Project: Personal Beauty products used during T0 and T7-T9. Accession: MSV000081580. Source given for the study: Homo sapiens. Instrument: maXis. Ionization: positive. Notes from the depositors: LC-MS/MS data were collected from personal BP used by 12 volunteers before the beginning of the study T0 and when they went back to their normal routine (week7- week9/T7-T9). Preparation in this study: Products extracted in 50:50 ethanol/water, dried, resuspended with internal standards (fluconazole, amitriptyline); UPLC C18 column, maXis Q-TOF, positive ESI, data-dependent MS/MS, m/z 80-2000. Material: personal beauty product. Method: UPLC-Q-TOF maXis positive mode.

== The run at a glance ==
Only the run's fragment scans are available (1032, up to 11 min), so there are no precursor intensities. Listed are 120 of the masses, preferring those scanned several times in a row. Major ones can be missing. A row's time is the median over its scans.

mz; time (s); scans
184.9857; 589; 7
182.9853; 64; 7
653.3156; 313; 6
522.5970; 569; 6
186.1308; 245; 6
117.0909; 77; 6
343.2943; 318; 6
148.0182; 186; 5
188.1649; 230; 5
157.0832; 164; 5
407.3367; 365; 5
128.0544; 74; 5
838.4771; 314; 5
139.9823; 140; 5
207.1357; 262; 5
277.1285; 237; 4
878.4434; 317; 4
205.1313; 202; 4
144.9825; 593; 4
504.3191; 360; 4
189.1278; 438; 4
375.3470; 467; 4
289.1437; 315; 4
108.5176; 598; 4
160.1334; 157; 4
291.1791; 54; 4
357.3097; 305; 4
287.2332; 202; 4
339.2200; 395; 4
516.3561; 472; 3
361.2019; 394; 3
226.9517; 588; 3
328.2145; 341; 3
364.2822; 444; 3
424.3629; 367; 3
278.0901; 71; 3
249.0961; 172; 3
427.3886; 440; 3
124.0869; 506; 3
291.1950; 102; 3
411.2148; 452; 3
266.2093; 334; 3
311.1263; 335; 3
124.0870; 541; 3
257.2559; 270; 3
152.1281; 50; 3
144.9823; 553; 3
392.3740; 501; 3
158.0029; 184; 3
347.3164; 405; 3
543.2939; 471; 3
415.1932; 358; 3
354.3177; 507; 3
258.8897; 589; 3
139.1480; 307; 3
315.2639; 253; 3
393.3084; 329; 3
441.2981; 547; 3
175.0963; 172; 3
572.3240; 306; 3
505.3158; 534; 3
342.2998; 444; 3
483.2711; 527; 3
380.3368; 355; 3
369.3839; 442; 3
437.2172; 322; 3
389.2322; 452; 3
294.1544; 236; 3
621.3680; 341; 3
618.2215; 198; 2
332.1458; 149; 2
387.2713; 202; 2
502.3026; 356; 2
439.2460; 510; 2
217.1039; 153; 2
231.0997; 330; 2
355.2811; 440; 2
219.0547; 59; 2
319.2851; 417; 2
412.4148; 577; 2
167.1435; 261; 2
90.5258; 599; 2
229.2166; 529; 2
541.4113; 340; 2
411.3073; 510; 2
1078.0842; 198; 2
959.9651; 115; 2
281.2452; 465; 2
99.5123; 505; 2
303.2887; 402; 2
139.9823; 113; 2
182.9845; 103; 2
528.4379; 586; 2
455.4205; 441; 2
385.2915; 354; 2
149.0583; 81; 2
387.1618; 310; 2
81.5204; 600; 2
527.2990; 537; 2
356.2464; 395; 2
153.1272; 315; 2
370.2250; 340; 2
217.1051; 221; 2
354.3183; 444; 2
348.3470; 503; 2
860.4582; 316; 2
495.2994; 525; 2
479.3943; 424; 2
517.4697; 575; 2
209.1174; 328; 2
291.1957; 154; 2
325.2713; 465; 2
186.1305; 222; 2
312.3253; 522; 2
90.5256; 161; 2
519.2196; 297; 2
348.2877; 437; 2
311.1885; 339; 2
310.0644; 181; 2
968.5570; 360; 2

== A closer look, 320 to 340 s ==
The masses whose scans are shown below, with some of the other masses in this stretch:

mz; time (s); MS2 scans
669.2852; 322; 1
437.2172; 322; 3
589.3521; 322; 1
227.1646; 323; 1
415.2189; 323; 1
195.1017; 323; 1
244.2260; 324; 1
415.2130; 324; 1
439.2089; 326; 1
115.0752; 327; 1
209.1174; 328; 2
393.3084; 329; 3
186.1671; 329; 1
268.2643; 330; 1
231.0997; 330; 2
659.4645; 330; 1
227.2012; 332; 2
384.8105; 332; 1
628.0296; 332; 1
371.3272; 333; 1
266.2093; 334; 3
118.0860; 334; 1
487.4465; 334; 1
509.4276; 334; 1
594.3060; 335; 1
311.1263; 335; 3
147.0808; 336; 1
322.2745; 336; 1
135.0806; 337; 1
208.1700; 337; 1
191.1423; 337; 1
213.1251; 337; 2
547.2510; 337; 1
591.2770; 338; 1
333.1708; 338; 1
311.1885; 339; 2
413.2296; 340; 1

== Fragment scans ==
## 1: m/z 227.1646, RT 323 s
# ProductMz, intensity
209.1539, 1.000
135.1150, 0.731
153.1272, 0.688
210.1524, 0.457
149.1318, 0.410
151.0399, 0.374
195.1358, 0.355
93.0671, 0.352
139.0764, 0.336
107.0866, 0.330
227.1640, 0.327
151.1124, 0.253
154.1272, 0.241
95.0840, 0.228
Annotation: Ion formula C13H23O3+; adduct and structure open.

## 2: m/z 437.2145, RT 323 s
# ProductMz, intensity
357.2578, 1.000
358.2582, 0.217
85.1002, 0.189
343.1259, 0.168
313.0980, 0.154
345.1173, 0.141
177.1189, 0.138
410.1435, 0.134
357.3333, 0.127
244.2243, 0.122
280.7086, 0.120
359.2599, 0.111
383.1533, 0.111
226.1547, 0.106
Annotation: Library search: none. Formula: undetermined. Neutral losses: SO3 to 357.2578. Low-mass fragments fit 85.1002 C6H13+.

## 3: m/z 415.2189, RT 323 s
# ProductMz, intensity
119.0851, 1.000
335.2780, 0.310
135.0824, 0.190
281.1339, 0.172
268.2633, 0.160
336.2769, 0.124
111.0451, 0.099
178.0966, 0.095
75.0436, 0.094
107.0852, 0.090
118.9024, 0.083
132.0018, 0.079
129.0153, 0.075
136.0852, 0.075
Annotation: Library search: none. Formula: undetermined. Low-mass fragments fit 111.0451 C6H7O2+, 75.0436 C3H7O2+.

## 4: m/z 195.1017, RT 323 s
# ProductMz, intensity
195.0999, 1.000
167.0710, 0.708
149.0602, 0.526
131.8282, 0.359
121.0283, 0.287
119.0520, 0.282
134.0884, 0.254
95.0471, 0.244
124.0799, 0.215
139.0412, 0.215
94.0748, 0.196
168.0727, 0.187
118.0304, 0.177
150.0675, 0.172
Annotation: C11H15O3+; most likely C11H14O3 as [M+H]+. No structure assigned.

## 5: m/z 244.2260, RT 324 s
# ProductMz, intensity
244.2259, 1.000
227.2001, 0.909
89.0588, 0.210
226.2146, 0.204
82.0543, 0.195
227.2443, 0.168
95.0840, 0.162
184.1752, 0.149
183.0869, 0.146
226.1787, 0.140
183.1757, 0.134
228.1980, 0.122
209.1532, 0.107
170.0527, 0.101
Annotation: C14H30NO2+; most likely C14H29NO2 as [M+H]+. No structure assigned.
Annotated peaks: 244.2259 = C14H30NO2+ (precursor); 227.2001 = C14H27O2+ (NH3 lost); 226.2146 = C14H28NO+ (H2O lost); 183.1757 = C12H23O+ (C2H7NO lost); 95.0840 = C7H11+
Structure candidates for C14H29NO2 [M+H]+, most likely first: N-lauroylethanolamine, CCCCCCCCCCCC(=O)NCCO 0.43; not listed 0.57

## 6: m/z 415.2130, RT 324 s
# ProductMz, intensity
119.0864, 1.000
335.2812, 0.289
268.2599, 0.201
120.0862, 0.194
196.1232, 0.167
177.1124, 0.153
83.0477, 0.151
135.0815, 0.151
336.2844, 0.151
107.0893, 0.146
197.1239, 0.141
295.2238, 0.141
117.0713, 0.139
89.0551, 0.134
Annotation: Ion formula probably C24H31O6+.

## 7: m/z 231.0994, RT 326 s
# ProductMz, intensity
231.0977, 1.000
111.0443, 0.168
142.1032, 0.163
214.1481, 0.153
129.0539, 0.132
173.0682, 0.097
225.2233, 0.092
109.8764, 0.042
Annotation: Ion formula C12H16NaO3+; adduct and structure open. Another ion of the same compound would help confirm this.

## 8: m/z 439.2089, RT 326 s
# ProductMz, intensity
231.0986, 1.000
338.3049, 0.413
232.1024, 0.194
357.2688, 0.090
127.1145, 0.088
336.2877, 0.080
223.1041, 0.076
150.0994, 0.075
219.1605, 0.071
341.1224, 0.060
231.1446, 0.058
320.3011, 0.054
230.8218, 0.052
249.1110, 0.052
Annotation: C24H32NaO6+; most likely C12H16O3 as [2M+Na]+. No structure assigned. Likely class: Phenol ethers. Another ion of the same compound would help confirm this.
Annotated peaks: 231.0986 = C12H16NaO3+; 219.1605 = C11H23O4+

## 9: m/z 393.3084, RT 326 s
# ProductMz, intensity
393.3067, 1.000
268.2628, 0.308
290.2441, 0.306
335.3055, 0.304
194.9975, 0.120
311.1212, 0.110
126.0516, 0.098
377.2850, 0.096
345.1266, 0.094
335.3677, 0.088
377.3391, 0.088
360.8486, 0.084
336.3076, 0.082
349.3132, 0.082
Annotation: [M+Na]+ of C21H42N2O3; a weak lead is Myristamidopropyl betaine, CCCCCCCCCCCCCC(=O)NCCC[N+](C)(C)CC(=O)[O-] or something close to it.

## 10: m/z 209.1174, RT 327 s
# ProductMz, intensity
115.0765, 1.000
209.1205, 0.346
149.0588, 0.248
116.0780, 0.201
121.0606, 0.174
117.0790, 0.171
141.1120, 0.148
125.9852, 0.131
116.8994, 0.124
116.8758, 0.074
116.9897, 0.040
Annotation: Comes out with scan 8, and together they fit one molecule, C12H16O3, as [2M+Na]+ there and [M+H]+ here. Tentatively 2-Phenoxyethyl isobutyrate, CC(C)C(=O)OCCOc1ccccc1 (C12H16O3, [M+H]+). Likely class: Phenol ethers.
Annotated peaks: 149.0588 = C9H9O2+ (C3H8O lost); 115.0765 = C6H11O2+ (C6H6O lost)
Structure candidates for C12H16O3 [M+H]+, most likely first: 2-Phenoxyethyl isobutyrate, CC(C)C(=O)OCCOc1ccccc1 0.52; 2-phenoxyethyl butanoate, CCCC(=O)OCCOc1ccccc1 0.05; not listed 0.43

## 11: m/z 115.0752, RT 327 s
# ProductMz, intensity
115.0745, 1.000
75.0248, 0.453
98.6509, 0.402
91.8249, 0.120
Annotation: Ion formula C6H11O2+; adduct and structure open. May be an in-source fragment.

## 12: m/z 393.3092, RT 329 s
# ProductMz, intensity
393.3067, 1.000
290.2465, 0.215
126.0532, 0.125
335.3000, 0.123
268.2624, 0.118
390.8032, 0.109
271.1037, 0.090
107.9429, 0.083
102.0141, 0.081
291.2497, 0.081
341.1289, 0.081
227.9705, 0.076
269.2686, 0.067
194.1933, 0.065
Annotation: Ion formula probably C21H42N2NaO3+. Another ion of the same compound would help confirm this.

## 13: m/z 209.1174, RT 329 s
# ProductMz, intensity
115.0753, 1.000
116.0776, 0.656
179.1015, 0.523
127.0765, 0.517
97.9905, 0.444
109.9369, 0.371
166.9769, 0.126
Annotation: Appears at about the same time as scan 8, and together they fit one molecule, C12H16O3, as [2M+Na]+ there and [M+H]+ here. The ion is then C12H17O3+.

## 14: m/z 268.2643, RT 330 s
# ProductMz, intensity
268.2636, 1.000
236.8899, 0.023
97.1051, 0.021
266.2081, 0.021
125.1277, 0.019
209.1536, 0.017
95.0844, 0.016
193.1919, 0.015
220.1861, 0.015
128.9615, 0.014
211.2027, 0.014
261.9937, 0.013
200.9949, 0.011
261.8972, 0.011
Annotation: Ion formula probably C17H34NO+. Another ion of the same compound would help confirm this.

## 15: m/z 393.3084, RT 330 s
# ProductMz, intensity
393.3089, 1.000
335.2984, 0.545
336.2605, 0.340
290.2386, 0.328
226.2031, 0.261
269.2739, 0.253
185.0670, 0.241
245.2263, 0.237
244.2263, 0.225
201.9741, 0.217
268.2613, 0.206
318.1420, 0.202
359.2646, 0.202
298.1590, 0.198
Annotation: Ion formula probably C21H42N2NaO3+. Another ion of the same compound would help confirm this.

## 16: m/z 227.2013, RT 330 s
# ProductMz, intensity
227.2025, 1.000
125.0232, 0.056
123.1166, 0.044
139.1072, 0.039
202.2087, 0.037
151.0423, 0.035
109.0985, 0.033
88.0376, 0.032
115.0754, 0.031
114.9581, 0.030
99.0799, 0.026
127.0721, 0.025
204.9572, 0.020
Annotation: Ion formula probably C14H27O2+. This scan alone may not settle the call.

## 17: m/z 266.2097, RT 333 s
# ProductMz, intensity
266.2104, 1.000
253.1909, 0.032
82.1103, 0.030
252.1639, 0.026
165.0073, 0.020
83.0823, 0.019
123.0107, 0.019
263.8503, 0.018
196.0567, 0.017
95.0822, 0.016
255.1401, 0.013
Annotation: Ion formula probably C14H29NNaO2+. Another ion of the same compound would help confirm this.

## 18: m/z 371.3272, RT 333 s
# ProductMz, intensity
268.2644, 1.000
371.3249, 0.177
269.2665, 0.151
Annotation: Appears at about the same time as scan 9, and the two masses fit one molecule, C21H42N2O3, as [M+Na]+ there and [M+H]+ here. So this ion is probably C21H43N2O3+.
Annotated peaks: 371.3249 = C21H43N2O3+ (precursor); 268.2644 = C17H34NO+

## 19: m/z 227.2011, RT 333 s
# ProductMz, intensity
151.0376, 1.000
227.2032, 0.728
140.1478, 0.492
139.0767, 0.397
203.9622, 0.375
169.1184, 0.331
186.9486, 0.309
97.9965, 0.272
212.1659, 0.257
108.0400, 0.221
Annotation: Ion formula probably C14H27O2+. This scan alone may not settle the call. Some main peaks are unassigned, so the spectrum may be mixed.

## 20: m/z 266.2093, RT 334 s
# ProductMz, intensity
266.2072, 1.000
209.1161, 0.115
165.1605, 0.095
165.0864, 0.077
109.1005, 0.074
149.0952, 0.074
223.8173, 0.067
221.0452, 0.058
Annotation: Ion formula probably C14H29NNaO2+. Another ion of the same compound would help confirm this.

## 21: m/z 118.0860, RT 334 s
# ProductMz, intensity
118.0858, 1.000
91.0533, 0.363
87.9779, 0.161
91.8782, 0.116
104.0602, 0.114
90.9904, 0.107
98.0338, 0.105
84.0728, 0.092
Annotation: Ion formula probably C5H12NO2+.

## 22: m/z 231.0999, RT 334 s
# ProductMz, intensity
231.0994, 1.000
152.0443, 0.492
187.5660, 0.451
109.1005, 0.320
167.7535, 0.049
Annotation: Elutes with scan 10, and together they fit one molecule, C12H16O3, as [M+H]+ there and [M+Na]+ here. So this ion is probably C12H16NaO3+.
Annotated peaks: 231.0994 = C12H16NaO3+ (precursor); 109.1005 = C8H13+

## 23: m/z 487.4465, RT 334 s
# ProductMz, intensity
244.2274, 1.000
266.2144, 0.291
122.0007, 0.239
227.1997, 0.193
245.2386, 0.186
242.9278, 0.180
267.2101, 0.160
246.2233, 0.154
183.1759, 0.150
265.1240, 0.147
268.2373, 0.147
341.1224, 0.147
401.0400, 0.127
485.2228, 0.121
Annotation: Ion formula C28H59N2O4+; adduct and structure open. This scan alone may not settle the call.
Annotated peaks: 267.2101 = C20H27+; 246.2233 = C17H28N+; 244.2274 = C14H30NO2+; 227.1997 = C14H27O2+

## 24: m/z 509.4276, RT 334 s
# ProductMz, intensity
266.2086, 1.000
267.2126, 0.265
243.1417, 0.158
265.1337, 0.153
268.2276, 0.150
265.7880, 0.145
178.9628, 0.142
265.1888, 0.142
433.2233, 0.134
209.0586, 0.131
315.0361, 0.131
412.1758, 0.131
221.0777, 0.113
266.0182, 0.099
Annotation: Ion formula probably C28H58N2NaO4+. Another ion of the same compound would help confirm this.
Annotated peaks: 268.2276 = C16H30NO2+; 266.2086 = C14H29NNaO2+

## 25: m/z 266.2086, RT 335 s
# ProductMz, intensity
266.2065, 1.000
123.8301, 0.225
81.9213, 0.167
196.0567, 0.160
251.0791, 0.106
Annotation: Ion formula probably C14H29NNaO2+. Another ion of the same compound would help confirm this.

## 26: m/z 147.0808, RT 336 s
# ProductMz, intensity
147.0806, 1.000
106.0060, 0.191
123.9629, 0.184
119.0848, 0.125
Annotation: Ion formula probably C10H11O+. Another ion of the same compound would help confirm this.

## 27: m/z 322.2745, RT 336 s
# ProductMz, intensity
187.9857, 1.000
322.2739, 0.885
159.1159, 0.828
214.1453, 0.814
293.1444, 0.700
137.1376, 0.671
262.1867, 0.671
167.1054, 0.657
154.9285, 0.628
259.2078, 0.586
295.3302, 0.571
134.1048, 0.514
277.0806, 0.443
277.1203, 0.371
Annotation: Ion formula probably C20H36NO2+. Some main peaks are unassigned, so the spectrum may be mixed.

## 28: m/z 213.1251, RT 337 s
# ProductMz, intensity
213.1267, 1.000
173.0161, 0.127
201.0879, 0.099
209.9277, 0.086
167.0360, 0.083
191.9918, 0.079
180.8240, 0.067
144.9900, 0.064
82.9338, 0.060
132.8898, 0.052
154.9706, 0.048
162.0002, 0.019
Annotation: Ion formula C13H18NaO+; adduct and structure open. Another ion of the same compound would help confirm this.

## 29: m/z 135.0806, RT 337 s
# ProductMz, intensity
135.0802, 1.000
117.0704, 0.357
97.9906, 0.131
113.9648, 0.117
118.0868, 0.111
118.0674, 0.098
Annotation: C9H11O+; most likely C9H10O as [M+H]+. No structure assigned.

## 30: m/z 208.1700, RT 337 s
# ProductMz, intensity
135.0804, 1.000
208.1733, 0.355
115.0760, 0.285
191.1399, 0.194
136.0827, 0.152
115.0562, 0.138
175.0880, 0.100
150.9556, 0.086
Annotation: Ion formula C13H22NO+; adduct and structure open.
Annotated peaks: 135.0804 = C9H11O+ (C4H11N lost)

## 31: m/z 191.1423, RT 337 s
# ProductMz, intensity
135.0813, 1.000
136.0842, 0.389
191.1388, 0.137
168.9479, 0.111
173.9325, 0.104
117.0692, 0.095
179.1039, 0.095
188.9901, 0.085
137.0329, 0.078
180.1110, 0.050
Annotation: Ion formula probably C13H19O+. This scan alone may not settle the call.
Annotated peaks: 135.0813 = C9H11O+ (C4H8 lost); 117.0692 = C9H9+ (C4H10O lost)

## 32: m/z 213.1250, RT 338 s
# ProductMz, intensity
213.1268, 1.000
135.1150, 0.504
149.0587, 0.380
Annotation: Ion formula C13H18NaO+; adduct and structure open. Another ion of the same compound would help confirm this.

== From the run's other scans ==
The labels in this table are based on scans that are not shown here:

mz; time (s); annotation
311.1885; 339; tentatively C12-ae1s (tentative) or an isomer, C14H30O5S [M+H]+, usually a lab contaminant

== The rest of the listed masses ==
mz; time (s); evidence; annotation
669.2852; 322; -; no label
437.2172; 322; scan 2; no label
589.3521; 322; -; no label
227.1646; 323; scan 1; probably C13H23O3+
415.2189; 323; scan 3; no label
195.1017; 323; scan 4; probably C11H14O3 [M+H]+
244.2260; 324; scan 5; probably C14H29NO2 [M+H]+
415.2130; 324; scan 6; tentatively C24H31O6+
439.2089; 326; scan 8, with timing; probably [2M+Na]+ of the molecule that gives 209.1174 (tentatively 2-Phenoxyethyl isobutyrate)
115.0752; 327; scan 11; probably C6H11O2+
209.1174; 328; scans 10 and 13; tentatively 2-Phenoxyethyl isobutyrate, C12H16O3 [M+H]+
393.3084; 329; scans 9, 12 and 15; tentatively Myristamidopropyl betaine or an isomer, C21H42N2O3 [M+Na]+, usually a lab contaminant
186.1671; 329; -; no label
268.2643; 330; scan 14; tentatively C17H34NO+
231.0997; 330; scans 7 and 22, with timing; probably [M+Na]+ of the molecule that gives 209.1174 (tentatively 2-Phenoxyethyl isobutyrate)
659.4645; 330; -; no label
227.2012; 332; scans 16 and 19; tentatively C14H27O2+
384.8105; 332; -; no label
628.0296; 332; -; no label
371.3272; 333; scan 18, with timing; probably [M+H]+ of the molecule that gives 393.3084 (tentatively Myristamidopropyl betaine or an isomer), usually a lab contaminant
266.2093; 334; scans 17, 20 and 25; tentatively C14H29NNaO2+
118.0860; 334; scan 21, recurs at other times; tentatively C5H12NO2+ (perhaps background, or a peak's tail)
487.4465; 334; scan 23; probably C28H59N2O4+
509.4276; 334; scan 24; tentatively C28H58N2NaO4+
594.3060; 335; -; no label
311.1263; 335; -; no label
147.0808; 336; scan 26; tentatively C10H11O+
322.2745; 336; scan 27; tentatively C20H36NO2+ (the spectrum may be mixed)
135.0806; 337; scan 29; probably C9H10O [M+H]+
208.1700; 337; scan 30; C13H22NO+
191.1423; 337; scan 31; tentatively C13H19O+
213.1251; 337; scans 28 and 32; probably C13H18NaO+
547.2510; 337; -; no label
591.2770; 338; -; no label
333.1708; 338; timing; probably [M+Na]+ of the molecule that gives 311.1885 (tentatively C12-ae1s (tentative) or an isomer), usually a lab contaminant
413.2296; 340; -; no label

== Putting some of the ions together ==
- At 328 s, 3 masses probably come from one molecule, tentatively 2-Phenoxyethyl isobutyrate (C12H16O3): 209.1174 [M+H]+, 231.0997 [M+Na]+ and 439.2089 [2M+Na]+.
- At 329 s, 2 masses probably come from one molecule, tentatively Myristamidopropyl betaine or an isomer (C21H42N2O3), usually a lab contaminant: 393.3084 [M+Na]+ and 371.3272 [M+H]+.
- At 339 s, 2 masses probably come from one molecule, tentatively C12-ae1s (tentative) or an isomer (C14H30O5S), usually a lab contaminant: 311.1885 [M+H]+ and 333.1708 [M+Na]+.